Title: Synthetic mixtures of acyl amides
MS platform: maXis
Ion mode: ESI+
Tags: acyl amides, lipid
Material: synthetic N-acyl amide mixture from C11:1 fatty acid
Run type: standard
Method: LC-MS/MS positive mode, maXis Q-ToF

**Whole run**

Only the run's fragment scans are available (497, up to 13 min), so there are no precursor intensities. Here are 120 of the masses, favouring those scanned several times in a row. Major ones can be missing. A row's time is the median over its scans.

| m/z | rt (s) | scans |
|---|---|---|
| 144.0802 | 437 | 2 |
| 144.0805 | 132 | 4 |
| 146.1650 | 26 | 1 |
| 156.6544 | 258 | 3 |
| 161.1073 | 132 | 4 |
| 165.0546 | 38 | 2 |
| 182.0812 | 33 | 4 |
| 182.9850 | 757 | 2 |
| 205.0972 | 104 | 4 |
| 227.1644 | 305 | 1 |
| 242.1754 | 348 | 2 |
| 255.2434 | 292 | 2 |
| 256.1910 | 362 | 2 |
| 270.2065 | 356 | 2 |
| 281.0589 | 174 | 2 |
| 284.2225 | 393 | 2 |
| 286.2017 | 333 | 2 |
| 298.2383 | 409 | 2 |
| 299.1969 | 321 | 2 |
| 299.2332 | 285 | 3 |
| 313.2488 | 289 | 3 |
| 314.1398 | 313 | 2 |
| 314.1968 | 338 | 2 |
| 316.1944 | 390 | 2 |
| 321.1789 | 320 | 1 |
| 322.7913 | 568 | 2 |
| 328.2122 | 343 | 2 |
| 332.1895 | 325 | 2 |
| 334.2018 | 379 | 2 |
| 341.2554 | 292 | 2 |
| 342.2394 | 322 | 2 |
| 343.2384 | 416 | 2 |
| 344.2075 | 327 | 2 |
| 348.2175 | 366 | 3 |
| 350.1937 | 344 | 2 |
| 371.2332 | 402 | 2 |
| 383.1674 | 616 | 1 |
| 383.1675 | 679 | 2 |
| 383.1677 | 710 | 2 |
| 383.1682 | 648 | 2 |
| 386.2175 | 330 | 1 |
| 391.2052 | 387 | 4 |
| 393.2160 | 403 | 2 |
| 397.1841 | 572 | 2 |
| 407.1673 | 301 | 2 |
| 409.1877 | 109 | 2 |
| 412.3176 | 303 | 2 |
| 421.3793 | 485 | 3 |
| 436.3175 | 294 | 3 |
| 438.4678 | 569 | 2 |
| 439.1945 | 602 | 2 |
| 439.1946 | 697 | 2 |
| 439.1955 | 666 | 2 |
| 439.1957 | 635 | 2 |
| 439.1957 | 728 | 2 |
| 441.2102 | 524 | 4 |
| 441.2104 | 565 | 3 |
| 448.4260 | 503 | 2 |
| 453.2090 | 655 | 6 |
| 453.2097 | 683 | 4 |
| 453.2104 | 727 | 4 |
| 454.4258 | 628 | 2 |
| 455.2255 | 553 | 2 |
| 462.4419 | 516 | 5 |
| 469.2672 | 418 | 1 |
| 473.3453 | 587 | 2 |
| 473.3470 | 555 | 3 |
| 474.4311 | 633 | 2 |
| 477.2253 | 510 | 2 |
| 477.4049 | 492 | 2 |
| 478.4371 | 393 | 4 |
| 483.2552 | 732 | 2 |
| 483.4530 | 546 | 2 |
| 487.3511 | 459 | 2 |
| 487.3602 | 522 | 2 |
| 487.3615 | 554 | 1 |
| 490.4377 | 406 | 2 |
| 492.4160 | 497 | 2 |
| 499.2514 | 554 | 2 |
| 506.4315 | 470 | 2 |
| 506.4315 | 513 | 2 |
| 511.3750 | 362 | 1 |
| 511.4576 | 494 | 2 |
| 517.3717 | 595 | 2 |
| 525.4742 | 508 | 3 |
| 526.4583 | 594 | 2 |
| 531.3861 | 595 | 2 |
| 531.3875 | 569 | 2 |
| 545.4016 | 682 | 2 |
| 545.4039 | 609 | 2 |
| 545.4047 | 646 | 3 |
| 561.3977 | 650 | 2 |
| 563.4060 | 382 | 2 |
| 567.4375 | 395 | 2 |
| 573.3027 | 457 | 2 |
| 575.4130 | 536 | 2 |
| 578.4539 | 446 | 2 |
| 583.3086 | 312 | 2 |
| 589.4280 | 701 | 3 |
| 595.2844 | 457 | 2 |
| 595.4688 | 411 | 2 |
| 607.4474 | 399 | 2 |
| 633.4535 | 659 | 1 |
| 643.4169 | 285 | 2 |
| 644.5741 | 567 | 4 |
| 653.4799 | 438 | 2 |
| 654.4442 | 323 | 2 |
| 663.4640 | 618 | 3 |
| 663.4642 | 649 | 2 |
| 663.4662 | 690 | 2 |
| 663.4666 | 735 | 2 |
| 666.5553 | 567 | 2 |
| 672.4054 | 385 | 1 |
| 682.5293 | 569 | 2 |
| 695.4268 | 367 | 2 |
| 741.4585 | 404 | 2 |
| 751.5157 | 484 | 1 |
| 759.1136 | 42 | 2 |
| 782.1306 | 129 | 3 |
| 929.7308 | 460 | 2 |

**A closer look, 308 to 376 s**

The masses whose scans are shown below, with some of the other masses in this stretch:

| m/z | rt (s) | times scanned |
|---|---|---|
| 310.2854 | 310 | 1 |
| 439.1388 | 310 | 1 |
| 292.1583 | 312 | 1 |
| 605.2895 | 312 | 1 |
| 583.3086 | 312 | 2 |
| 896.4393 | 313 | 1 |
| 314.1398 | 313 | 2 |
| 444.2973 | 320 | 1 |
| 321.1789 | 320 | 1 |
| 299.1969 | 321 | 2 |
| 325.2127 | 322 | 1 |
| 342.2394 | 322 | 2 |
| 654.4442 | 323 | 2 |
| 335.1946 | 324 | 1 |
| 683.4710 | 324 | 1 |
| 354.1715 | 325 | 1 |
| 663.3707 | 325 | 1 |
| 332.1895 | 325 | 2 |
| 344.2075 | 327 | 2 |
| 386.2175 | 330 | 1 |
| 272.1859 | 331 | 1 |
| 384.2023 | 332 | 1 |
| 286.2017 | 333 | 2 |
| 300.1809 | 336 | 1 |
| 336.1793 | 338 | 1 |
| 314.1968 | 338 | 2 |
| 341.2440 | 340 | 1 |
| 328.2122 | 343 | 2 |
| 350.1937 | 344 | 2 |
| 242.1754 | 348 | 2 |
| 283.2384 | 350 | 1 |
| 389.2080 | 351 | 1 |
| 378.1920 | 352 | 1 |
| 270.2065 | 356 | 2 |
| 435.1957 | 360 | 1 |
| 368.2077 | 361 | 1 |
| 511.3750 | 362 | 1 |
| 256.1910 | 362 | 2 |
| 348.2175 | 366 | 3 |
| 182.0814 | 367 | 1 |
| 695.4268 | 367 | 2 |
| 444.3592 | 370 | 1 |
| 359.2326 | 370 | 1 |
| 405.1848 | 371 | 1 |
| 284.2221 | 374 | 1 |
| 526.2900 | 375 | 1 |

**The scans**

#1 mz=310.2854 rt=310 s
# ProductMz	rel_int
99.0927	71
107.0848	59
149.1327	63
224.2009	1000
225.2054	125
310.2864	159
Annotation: Ion C18H36N3O+, likely [M+H]+ of C18H35N3O; structure open. (p = 0.89).
Peak formulas, by exact mass:
m/z 107.0848 C8H11+
m/z 149.1327 C11H17+
m/z 224.2009 C14H26NO+ (C4H10N2 lost)
m/z 310.2864 C18H36N3O+ precursor

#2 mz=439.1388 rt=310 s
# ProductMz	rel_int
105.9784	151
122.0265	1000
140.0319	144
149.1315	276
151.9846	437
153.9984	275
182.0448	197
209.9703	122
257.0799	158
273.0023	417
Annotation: By mass alone: 149.1315 C11H17+. Formula: undetermined. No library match.

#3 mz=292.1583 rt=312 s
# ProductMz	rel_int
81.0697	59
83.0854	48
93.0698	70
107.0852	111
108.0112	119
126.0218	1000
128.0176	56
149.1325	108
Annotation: The ion is C13H26NO4S+. (p = 0.99). Likely class: Fatty Acyls.
Peak formulas, by exact mass:
m/z 81.0697 C6H9+
m/z 83.0854 C6H11+
m/z 93.0698 C7H9+
m/z 107.0852 C8H11+
m/z 108.0112 C2H6NO2S+
m/z 126.0218 C2H8NO3S+
m/z 149.1325 C11H17+

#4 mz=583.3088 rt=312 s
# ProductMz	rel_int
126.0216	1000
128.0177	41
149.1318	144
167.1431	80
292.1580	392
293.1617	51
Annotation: A weak lead: FA 11:1 amide of taurine, C13H25NO4S, [2M+H]+. This ion alone may not settle the call. (p = 0.70).
Peak formulas, by exact mass:
m/z 126.0216 C2H8NO3S+
m/z 128.0177 CH6NO6+
m/z 149.1318 C11H17+
m/z 167.1431 C11H19O+
m/z 292.1580 C13H26NO4S+

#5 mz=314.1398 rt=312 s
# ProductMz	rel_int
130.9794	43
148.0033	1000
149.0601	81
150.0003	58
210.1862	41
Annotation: Elutes with scan 4, and together they fit one molecule, C13H25NO4S, as [2M+H]+ there and [M+Na]+ here. So this ion is probably C13H25NNaO4S+.
Peak formulas, by exact mass:
m/z 130.9794 C4H3O3S+
m/z 149.0601 C9H9O2+

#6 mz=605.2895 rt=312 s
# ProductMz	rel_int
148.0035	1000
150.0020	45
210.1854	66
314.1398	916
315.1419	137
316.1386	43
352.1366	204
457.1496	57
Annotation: Comes out with scan 4, and the two masses fit one molecule, C13H25NO4S, as [2M+H]+ there and [2M+Na]+ here. A weak lead: FA 11:1 amide of taurine, C13H25NO4S, [2M+Na]+. This ion alone may not settle the call. (p = 0.67).
Peak formulas, by exact mass:
m/z 210.1854 C13H24NO+
m/z 314.1398 C13H25NNaO4S+

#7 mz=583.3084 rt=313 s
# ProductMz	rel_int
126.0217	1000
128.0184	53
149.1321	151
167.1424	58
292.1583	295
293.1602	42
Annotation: A weak lead: FA 11:1 amide of taurine, C13H25NO4S, [2M+H]+. This ion alone may not settle the call. (p = 0.68).
Peak formulas, by exact mass:
m/z 126.0217 C2H8NO3S+
m/z 128.0184 CH6NO6+
m/z 149.1321 C11H17+
m/z 167.1424 C11H19O+
m/z 292.1583 C13H26NO4S+

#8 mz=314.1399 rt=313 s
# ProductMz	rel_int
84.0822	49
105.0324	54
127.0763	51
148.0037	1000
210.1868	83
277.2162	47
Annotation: Appears at about the same time as scan 4, and the two masses fit one molecule, C13H25NO4S, as [2M+H]+ there and [M+Na]+ here. So this ion is probably C13H25NNaO4S+.
Peak formulas, by exact mass:
m/z 105.0324 C7H5O+
m/z 148.0037 C2H7NNaO3S+

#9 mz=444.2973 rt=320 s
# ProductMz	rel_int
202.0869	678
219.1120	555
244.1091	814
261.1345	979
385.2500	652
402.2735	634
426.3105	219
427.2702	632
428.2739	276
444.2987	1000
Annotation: Mass differences fit NH3 to 427.2702. Formula: undetermined. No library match.

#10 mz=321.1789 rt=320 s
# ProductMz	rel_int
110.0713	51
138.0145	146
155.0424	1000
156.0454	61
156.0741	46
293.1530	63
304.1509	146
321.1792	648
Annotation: Ion C15H26N2NaO4+, likely [M+Na]+ of C15H26N2O4; structure open. (p = 0.77). Likely class: Carboxylic acids and derivatives.
Peak formulas, by exact mass:
m/z 155.0424 C4H8N2NaO3+
m/z 304.1509 C15H23NNaO4+ (NH3 lost)
m/z 321.1792 C15H26N2NaO4+ precursor

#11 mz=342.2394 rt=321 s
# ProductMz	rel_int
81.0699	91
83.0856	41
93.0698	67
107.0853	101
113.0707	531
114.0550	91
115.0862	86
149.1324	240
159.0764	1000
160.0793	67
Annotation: [M+H]+ of FA 11:1 amide of citrulline, C17H31N3O4; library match, given at the level the spectrum supports. (N-acyl amide).
Peak formulas, by exact mass:
m/z 81.0699 C6H9+
m/z 83.0856 C6H11+
m/z 93.0698 C7H9+
m/z 107.0853 C8H11+
m/z 113.0707 C5H9N2O+
m/z 114.0550 C5H8NO2+
m/z 115.0862 C5H11N2O+
m/z 149.1324 C11H17+
m/z 159.0764 C6H11N2O3+

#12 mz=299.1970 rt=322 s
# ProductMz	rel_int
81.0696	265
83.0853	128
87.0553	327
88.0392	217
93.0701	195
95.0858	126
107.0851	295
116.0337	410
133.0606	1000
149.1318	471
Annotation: Comes out with scan 10, and the two masses fit one molecule, C15H26N2O4, as [M+Na]+ there and [M+H]+ here. That would make the ion C15H27N2O4+.
Peak formulas, by exact mass:
m/z 81.0696 C6H9+
m/z 83.0853 C6H11+
m/z 87.0553 C3H7N2O+
m/z 88.0392 C3H6NO2+
m/z 93.0701 C7H9+
m/z 95.0858 C7H11+
m/z 107.0851 C8H11+
m/z 116.0337 C4H6NO3+
m/z 133.0606 C4H9N2O3+
m/z 149.1318 C11H17+

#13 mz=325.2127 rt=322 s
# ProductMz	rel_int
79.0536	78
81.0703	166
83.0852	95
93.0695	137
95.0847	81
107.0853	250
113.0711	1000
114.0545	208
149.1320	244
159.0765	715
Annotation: Comes out with scan 11, and the two masses fit one molecule, C17H31N3O4, as [M+H]+ there and [M+H-NH3]+ here. That would make the ion C17H29N2O4+.
Peak formulas, by exact mass:
m/z 79.0536 C6H7+
m/z 81.0703 C6H9+
m/z 83.0852 C6H11+
m/z 93.0695 C7H9+
m/z 95.0847 C7H11+
m/z 107.0853 C8H11+
m/z 113.0711 C5H9N2O+
m/z 114.0545 C5H8NO2+
m/z 149.1320 C11H17+
m/z 159.0765 C6H11N2O3+

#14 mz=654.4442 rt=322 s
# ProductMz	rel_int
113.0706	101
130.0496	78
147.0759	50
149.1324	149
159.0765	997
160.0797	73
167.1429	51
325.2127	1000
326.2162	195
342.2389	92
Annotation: By mass alone: 167.1429 C11H19O+, 159.0765 C6H11N2O3+, 149.1324 C11H17+, 130.0496 C5H8NO3+, 113.0706 C5H9N2O+. Ranked ion formulas (unconfirmed): C33H60N5O8+ 0.15. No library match.

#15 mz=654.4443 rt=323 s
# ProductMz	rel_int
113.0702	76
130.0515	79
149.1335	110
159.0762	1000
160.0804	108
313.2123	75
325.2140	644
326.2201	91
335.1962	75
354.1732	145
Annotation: By mass alone: 159.0762 C6H11N2O3+, 113.0702 C5H9N2O+. Formula: undetermined. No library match.

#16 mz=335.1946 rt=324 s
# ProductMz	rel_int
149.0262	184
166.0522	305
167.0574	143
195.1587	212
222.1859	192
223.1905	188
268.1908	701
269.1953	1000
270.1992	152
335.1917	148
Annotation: Tentative composition C16H28N2NaO4+. This ion alone may not settle the call. (p = 0.84).
Peak formulas, by exact mass:
m/z 222.1859 C14H24NO+
m/z 268.1908 C15H26NO3+ (CH2NNaO lost)
m/z 335.1917 C16H28N2NaO4+ precursor

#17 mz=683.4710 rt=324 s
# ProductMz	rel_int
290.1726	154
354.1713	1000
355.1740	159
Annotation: A weak lead: FA 11:1 amide of citrulline, C17H31N3O4, [2M+H]+. This ion alone may not settle the call. (p = 0.61).
Peak formulas, by exact mass:
m/z 354.1713 C22H20N5+

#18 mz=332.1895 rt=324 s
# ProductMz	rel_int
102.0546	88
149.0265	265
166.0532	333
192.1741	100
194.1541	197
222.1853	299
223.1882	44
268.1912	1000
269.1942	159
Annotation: The ion is C16H30NO4S+. (p = 0.99). Likely class: Carboxylic acids and derivatives.
Peak formulas, by exact mass:
m/z 102.0546 C4H8NO2+
m/z 149.0265 C5H9O3S+
m/z 166.0532 C5H12NO3S+
m/z 192.1741 C13H22N+
m/z 194.1541 C12H20NO+
m/z 222.1853 C14H24NO+
m/z 268.1912 C15H26NO3+ (CH4OS lost)

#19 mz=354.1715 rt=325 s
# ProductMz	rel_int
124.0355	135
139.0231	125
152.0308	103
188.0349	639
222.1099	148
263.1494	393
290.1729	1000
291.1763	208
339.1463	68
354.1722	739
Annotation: Ion C16H29NNaO4S+, likely [M+Na]+ of C16H29NO4S; structure open. (p = 0.89). Likely class: Carboxylic acids and derivatives. This ion alone may not settle the call.
Peak formulas, by exact mass:
m/z 152.0308 C5H7NNaO3+
m/z 188.0349 C5H11NNaO3S+
m/z 222.1099 C10H17NNaO3+
m/z 290.1729 C15H25NNaO3+ (CH4OS lost)
m/z 354.1722 C16H29NNaO4S+ precursor

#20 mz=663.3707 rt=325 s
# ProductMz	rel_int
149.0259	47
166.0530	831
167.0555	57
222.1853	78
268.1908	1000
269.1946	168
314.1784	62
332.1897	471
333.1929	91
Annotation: Comes out with scan 19, and together they fit one molecule, C16H29NO4S, as [M+Na]+ there and [2M+H]+ here. That would make the ion C32H59N2O8S2+.
Peak formulas, by exact mass:
m/z 149.0259 C5H9O3S+
m/z 166.0530 C5H12NO3S+
m/z 222.1853 C14H24NO+
m/z 268.1908 C15H26NO3+
m/z 314.1784 C16H28NO3S+
m/z 332.1897 C16H30NO4S+

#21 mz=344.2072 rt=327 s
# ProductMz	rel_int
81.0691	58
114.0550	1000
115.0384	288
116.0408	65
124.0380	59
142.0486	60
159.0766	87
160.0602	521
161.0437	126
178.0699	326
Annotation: Ion C17H30NO6+, likely [M+H]+ of C17H29NO6; structure open. (p = 0.84). Likely class: Carboxylic acids and derivatives.
Peak formulas, by exact mass:
m/z 81.0691 C6H9+
m/z 114.0550 C5H8NO2+
m/z 115.0384 C5H7O3+
m/z 142.0486 C6H8NO3+
m/z 160.0602 C6H10NO4+
m/z 161.0437 C6H9O5+
m/z 178.0699 C6H12NO5+
Chance of each structure for C17H29NO6 [M+H]+:
0.14 C=CCCCCCCCCC(=O)NC(CCC(O)C(=O)O)C(=O)O (in silico)
0.04 C=CCCCCCCCCC(=O)NC(C(=O)O)C(O)CCC(=O)O (in silico)
0.82 none of these

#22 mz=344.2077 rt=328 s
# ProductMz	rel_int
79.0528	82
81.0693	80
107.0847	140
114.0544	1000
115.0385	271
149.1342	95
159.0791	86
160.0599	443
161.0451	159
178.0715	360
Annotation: Ion C17H30NO6+, likely [M+H]+ of C17H29NO6; structure open. (p = 0.85). Likely class: Carboxylic acids and derivatives.
Peak formulas, by exact mass:
m/z 81.0693 C6H9+
m/z 107.0847 C8H11+
m/z 114.0544 C5H8NO2+
m/z 115.0385 C5H7O3+
m/z 160.0599 C6H10NO4+
m/z 161.0451 C6H9O5+
m/z 178.0715 C6H12NO5+
Chance of each structure for C17H29NO6 [M+H]+:
0.14 C=CCCCCCCCCC(=O)NC(CCC(O)C(=O)O)C(=O)O (in silico)
0.04 C=CCCCCCCCCC(=O)NC(C(=O)O)C(O)CCC(=O)O (in silico)
0.82 none of these

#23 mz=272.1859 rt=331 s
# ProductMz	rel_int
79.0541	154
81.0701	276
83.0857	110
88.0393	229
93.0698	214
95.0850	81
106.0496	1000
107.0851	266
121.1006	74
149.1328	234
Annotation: Ion C14H26NO4+, likely [M+H]+ of C14H25NO4; structure open. (p = 0.81). Likely class: Carboxylic acids and derivatives.
Peak formulas, by exact mass:
m/z 79.0541 C6H7+
m/z 81.0701 C6H9+
m/z 83.0857 C6H11+
m/z 88.0393 C3H6NO2+
m/z 93.0698 C7H9+
m/z 95.0850 C7H11+
m/z 106.0496 C3H8NO3+
m/z 107.0851 C8H11+
m/z 121.1006 C9H13+
m/z 149.1328 C11H17+

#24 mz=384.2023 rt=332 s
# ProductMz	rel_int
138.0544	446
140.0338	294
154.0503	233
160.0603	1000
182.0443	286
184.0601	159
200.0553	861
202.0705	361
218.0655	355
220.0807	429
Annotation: Tentative composition C19H30NO7+. (p = 0.55).
Peak formulas, by exact mass:
m/z 138.0544 C7H8NO2+
m/z 140.0338 C6H6NO3+
m/z 154.0503 C7H8NO3+
m/z 160.0603 C6H10NO4+
m/z 182.0443 C8H8NO4+
m/z 184.0601 C8H10NO4+
m/z 200.0553 C8H10NO5+
m/z 202.0705 C8H12NO5+
m/z 218.0655 C8H12NO6+
m/z 220.0807 C8H14NO6+

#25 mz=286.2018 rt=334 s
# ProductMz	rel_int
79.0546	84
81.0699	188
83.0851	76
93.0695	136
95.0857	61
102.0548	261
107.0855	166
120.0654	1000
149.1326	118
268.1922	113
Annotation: The ion is C15H28NO4+. (p = 0.99). Likely class: Carboxylic acids and derivatives.
Peak formulas, by exact mass:
m/z 79.0546 C6H7+
m/z 81.0699 C6H9+
m/z 83.0851 C6H11+
m/z 93.0695 C7H9+
m/z 95.0857 C7H11+
m/z 102.0548 C4H8NO2+
m/z 107.0855 C8H11+
m/z 120.0654 C4H10NO3+
m/z 149.1326 C11H17+

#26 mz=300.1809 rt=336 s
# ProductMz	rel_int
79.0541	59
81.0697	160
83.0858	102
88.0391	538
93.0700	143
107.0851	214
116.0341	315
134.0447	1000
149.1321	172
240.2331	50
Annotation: The ion is C15H26NO5+. (p = 1.00). Likely class: Carboxylic acids and derivatives.
Peak formulas, by exact mass:
m/z 79.0541 C6H7+
m/z 81.0697 C6H9+
m/z 83.0858 C6H11+
m/z 88.0391 C3H6NO2+
m/z 93.0700 C7H9+
m/z 107.0851 C8H11+
m/z 116.0341 C4H6NO3+
m/z 134.0447 C4H8NO4+
m/z 149.1321 C11H17+

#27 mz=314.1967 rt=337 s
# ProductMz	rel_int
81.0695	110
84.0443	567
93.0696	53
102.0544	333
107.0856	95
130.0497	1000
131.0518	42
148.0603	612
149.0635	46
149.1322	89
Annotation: The ion is C16H28NO5+. (p = 0.99). Likely class: Carboxylic acids and derivatives.
Peak formulas, by exact mass:
m/z 81.0695 C6H9+
m/z 84.0443 C4H6NO+
m/z 93.0696 C7H9+
m/z 102.0544 C4H8NO2+
m/z 107.0856 C8H11+
m/z 130.0497 C5H8NO3+
m/z 148.0603 C5H10NO4+
m/z 149.1322 C11H17+

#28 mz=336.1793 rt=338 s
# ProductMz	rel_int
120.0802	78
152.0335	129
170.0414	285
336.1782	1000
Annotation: Ion C16H27NNaO5+, likely [M+Na]+ of C16H27NO5; structure open. (p = 0.72). Likely class: Carboxylic acids and derivatives.
Peak formulas, by exact mass:
m/z 120.0802 C8H10N+
m/z 152.0335 C7H6NO3+
m/z 170.0414 C5H9NNaO4+
m/z 336.1782 C16H27NNaO5+ precursor

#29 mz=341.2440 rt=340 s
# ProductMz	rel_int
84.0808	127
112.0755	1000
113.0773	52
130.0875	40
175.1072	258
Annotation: Ion C18H33N2O4+, likely [M+H]+ of C18H32N2O4; structure open. (p = 0.96). Likely class: Carboxylic acids and derivatives.
Peak formulas, by exact mass:
m/z 84.0808 C5H10N+
m/z 112.0755 C6H10NO+
m/z 175.1072 C7H15N2O3+

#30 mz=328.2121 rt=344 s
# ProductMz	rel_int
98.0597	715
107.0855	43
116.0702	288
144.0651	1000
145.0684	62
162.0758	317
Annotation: [M+H]+ of FA 11:1 amide of aminoadipate, C17H29NO5; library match, given at the level the spectrum supports. Belongs to N-acyl amide.
Peak formulas, by exact mass:
m/z 98.0597 C5H8NO+
m/z 107.0855 C8H11+
m/z 116.0702 C5H10NO2+
m/z 144.0651 C6H10NO3+
m/z 162.0758 C6H12NO4+

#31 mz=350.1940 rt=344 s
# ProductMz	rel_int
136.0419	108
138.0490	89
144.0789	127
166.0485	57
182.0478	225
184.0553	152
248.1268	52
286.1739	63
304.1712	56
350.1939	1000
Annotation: Appears at about the same time as scan 30, and the two masses fit one molecule, C17H29NO5, as [M+H]+ there and [M+Na]+ here. So this ion is probably C17H29NNaO5+.

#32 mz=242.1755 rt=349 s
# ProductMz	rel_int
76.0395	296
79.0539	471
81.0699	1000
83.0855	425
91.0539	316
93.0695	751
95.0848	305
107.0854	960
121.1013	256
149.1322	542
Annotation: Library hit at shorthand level: FA 11:1 amide of glycine | C13H23NO3 | [M+H]+. (N-acyl amide).
Peak formulas, by exact mass:
m/z 76.0395 C2H6NO2+
m/z 79.0539 C6H7+
m/z 81.0699 C6H9+
m/z 83.0855 C6H11+
m/z 91.0539 C7H7+
m/z 93.0695 C7H9+
m/z 95.0848 C7H11+
m/z 107.0854 C8H11+
m/z 121.1013 C9H13+
m/z 149.1322 C11H17+ (C2H7NO3 lost)

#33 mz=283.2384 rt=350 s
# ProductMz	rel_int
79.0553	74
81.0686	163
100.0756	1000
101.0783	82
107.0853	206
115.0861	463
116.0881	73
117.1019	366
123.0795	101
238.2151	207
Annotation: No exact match. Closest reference: FA 11:1 amide of ornithine ([M+H]+ 299.2329), shifted by -15.9949 (-O). (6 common, 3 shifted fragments) That gives C16H30N2O2 ([M+H]+). Treat the relationship as a lead only.
Peak formulas, by exact mass:
m/z 100.0756 C5H10NO+
m/z 107.0853 C8H11+
m/z 115.0861 C5H11N2O+
m/z 117.1019 C5H13N2O+

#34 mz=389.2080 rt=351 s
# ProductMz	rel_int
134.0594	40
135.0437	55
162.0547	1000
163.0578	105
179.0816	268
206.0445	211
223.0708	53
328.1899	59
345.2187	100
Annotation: Ion C21H29N2O5+, likely [M+H]+ of C21H28N2O5; structure open. (p = 0.81).
Peak formulas, by exact mass:
m/z 134.0594 C8H8NO+
m/z 135.0437 C8H7O2+
m/z 162.0547 C9H8NO2+
m/z 179.0816 C9H11N2O2+
m/z 206.0445 C10H8NO4+
m/z 223.0708 C10H11N2O4+
m/z 328.1899 C20H26NO3+ (CH3NO2 lost)

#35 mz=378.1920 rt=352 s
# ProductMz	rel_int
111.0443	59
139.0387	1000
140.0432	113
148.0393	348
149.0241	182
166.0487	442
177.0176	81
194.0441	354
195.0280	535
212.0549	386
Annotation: Tentative composition C20H28NO6+. (p = 0.79).
Peak formulas, by exact mass:
m/z 111.0443 C6H7O2+
m/z 139.0387 C7H7O3+
m/z 148.0393 C8H6NO2+
m/z 166.0487 C8H8NO3+
m/z 177.0176 C9H5O4+
m/z 194.0441 C9H8NO4+
m/z 195.0280 C9H7O5+
m/z 212.0549 C9H10NO5+

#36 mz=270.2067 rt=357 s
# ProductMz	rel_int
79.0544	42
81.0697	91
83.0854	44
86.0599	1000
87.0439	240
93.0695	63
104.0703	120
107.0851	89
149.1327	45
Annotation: The ion is C15H28NO3+. (p = 0.99). Likely class: Carboxylic acids and derivatives.
Peak formulas, by exact mass:
m/z 79.0544 C6H7+
m/z 81.0697 C6H9+
m/z 83.0854 C6H11+
m/z 86.0599 C4H8NO+
m/z 87.0439 C4H7O2+
m/z 93.0695 C7H9+
m/z 104.0703 C4H10NO2+
m/z 107.0851 C8H11+
m/z 149.1327 C11H17+

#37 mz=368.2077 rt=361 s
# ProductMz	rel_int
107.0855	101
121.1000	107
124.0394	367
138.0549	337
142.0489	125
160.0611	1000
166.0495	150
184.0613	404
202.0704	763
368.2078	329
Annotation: By mass alone: 142.0489 C6H8NO3+, 138.0549 C7H8NO2+, 124.0394 C6H6NO2+, 107.0855 C8H11+. Formula: undetermined. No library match.

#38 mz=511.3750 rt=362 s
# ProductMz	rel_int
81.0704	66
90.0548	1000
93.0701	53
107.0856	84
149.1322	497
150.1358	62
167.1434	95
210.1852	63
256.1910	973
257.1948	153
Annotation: Tentative composition C28H51N2O6+. (p = 0.76).
Peak formulas, by exact mass:
m/z 81.0704 C6H9+
m/z 90.0548 C3H8NO2+
m/z 93.0701 C7H9+
m/z 107.0856 C8H11+
m/z 149.1322 C11H17+
m/z 167.1434 C11H19O+
m/z 210.1852 C13H24NO+
m/z 256.1910 C14H26NO3+

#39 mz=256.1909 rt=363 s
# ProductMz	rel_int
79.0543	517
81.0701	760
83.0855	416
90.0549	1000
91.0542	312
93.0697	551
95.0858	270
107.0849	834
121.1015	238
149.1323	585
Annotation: FA 11:1 amide of alanine, C14H25NO3, [M+H]+ (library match). The chain is known only by its carbons and double bonds. (N-acyl amide).
Peak formulas, by exact mass:
m/z 79.0543 C6H7+
m/z 81.0701 C6H9+
m/z 83.0855 C6H11+
m/z 90.0549 C3H8NO2+
m/z 91.0542 C7H7+
m/z 93.0697 C7H9+
m/z 95.0858 C7H11+
m/z 107.0849 C8H11+
m/z 121.1015 C9H13+
m/z 149.1323 C11H17+

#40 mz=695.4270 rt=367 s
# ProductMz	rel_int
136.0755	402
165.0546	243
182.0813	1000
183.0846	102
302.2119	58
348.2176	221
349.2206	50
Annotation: The ion is C40H59N2O8+. (p = 0.99). Likely class: Carboxylic acids and derivatives.
Peak formulas, by exact mass:
m/z 136.0755 C8H10NO+
m/z 165.0546 C9H9O3+
m/z 182.0813 C9H12NO3+
m/z 302.2119 C19H28NO2+
m/z 348.2176 C20H30NO4+

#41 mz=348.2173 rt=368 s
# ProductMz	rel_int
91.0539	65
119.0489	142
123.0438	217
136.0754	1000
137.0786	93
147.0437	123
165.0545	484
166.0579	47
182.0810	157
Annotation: The ion is C20H30NO4+. (p = 1.00). Likely class: Carboxylic acids and derivatives.
Peak formulas, by exact mass:
m/z 91.0539 C7H7+
m/z 119.0489 C8H7O+
m/z 136.0754 C8H10NO+
m/z 147.0437 C9H7O2+
m/z 165.0545 C9H9O3+
m/z 182.0810 C9H12NO3+

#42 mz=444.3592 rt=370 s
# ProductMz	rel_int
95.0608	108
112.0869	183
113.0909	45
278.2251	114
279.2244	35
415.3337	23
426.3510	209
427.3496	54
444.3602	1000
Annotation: Tentative composition C27H46N3O2+. This ion alone may not settle the call.

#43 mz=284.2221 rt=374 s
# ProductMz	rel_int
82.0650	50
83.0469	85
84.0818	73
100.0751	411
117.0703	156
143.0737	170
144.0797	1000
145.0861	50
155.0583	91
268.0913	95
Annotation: Tentative composition C16H30NO3+. (p = 0.50).
Peak formulas, by exact mass:
m/z 82.0650 C5H8N+
m/z 100.0751 C5H10NO+
m/z 117.0703 C9H9+
m/z 144.0797 C10H10N+
m/z 145.0861 C7H13O3+

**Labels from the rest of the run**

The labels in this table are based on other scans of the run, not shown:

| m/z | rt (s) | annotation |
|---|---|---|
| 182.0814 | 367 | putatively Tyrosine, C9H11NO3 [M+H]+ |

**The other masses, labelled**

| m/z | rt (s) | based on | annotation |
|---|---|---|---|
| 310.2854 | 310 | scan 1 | probably C18H35N3O [M+H]+ |
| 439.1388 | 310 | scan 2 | not assigned |
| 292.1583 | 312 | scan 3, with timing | probably [M+H]+ of the molecule that gives 583.3086 (tentatively FA 11:1 amide of taurine) |
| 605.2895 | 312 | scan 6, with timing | probably [2M+Na]+ of the molecule that gives 583.3086 (tentatively FA 11:1 amide of taurine) |
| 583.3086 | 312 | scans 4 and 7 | tentatively FA 11:1 amide of taurine, C13H25NO4S [2M+H]+ |
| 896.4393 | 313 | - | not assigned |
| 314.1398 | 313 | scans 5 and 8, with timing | probably [M+Na]+ of the molecule that gives 583.3086 (tentatively FA 11:1 amide of taurine) |
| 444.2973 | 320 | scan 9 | not assigned |
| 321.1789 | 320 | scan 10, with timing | probably [M+Na]+ of the molecule that gives 299.1969 (C15H26N2O4) |
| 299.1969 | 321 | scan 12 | probably C15H26N2O4 [M+H]+ |
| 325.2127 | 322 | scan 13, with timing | probably [M+H-NH3]+ of the molecule that gives 342.2394 (putatively FA 11:1 amide of citrulline) |
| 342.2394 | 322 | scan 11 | putatively FA 11:1 amide of citrulline, C17H31N3O4 [M+H]+ |
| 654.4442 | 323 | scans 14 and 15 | not assigned |
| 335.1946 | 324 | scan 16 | tentatively C16H28N2NaO4+ |
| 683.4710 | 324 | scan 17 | tentatively FA 11:1 amide of citrulline, C17H31N3O4 [2M+H]+ |
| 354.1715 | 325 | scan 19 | probably C16H29NO4S [M+Na]+ |
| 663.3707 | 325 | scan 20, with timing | probably [2M+H]+ of the molecule that gives 354.1715 (C16H29NO4S) |
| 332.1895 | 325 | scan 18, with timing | probably [M+H]+ of the molecule that gives 354.1715 (C16H29NO4S) |
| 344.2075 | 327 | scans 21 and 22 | probably C17H29NO6 [M+H]+ |
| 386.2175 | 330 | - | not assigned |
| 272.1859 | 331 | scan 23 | probably C14H25NO4 [M+H]+ |
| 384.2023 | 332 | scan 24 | tentatively C19H30NO7+ |
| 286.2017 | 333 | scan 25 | C15H28NO4+ |
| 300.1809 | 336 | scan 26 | C15H26NO5+ |
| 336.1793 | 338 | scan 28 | probably C16H27NO5 [M+Na]+ |
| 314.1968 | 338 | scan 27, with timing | probably [M+H]+ of the molecule that gives 336.1793 (C16H27NO5) |
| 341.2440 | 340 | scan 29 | probably C18H32N2O4 [M+H]+ |
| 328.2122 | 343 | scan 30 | putatively FA 11:1 amide of aminoadipate, C17H29NO5 [M+H]+ |
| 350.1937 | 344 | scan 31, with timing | probably [M+Na]+ of the molecule that gives 328.2122 (putatively FA 11:1 amide of aminoadipate) |
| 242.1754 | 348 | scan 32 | putatively FA 11:1 amide of glycine, C13H23NO3 [M+H]+ |
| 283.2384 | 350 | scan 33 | probably C16H30N2O2 [M+H]+ |
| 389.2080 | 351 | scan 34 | probably C21H28N2O5 [M+H]+ |
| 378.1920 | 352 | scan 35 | tentatively C20H28NO6+ |
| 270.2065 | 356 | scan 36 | C15H28NO3+ |
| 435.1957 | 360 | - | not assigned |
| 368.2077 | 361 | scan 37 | not assigned |
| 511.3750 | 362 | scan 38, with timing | probably [2M+H]+ of the molecule that gives 256.1910 (putatively FA 11:1 amide of alanine) |
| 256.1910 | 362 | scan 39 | putatively FA 11:1 amide of alanine, C14H25NO3 [M+H]+ |
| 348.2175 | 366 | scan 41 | C20H30NO4+ |
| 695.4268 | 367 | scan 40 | C40H59N2O8+ |
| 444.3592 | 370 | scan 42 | tentatively C27H46N3O2+ |
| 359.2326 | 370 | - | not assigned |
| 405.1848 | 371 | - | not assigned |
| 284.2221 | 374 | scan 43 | tentatively C16H30NO3+ |
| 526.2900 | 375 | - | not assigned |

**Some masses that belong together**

- At 312 s, 4 masses probably come from one molecule, tentatively FA 11:1 amide of taurine (C13H25NO4S): 583.3086 [2M+H]+, 292.1583 [M+H]+, 314.1398 [M+Na]+ and 605.2895 [2M+Na]+.
- At 321 s, 2 masses probably come from one molecule, C15H26N2O4: 299.1969 [M+H]+ and 321.1789 [M+Na]+.
- At 322 s, 2 masses probably come from one molecule, putatively FA 11:1 amide of citrulline (C17H31N3O4): 342.2394 [M+H]+ and 325.2127 [M+H-NH3]+.
- At 325 s, 3 masses probably come from one molecule, C16H29NO4S: 354.1715 [M+Na]+, 332.1895 [M+H]+ and 663.3707 [2M+H]+.
- At 338 s, 2 masses probably come from one molecule, C16H27NO5: 336.1793 [M+Na]+ and 314.1968 [M+H]+.
- At 343 s, 2 masses probably come from one molecule, putatively FA 11:1 amide of aminoadipate (C17H29NO5): 328.2122 [M+H]+ and 350.1937 [M+Na]+.
- At 362 s, 2 masses probably come from one molecule, putatively FA 11:1 amide of alanine (C14H25NO3): 256.1910 [M+H]+ and 511.3750 [2M+H]+.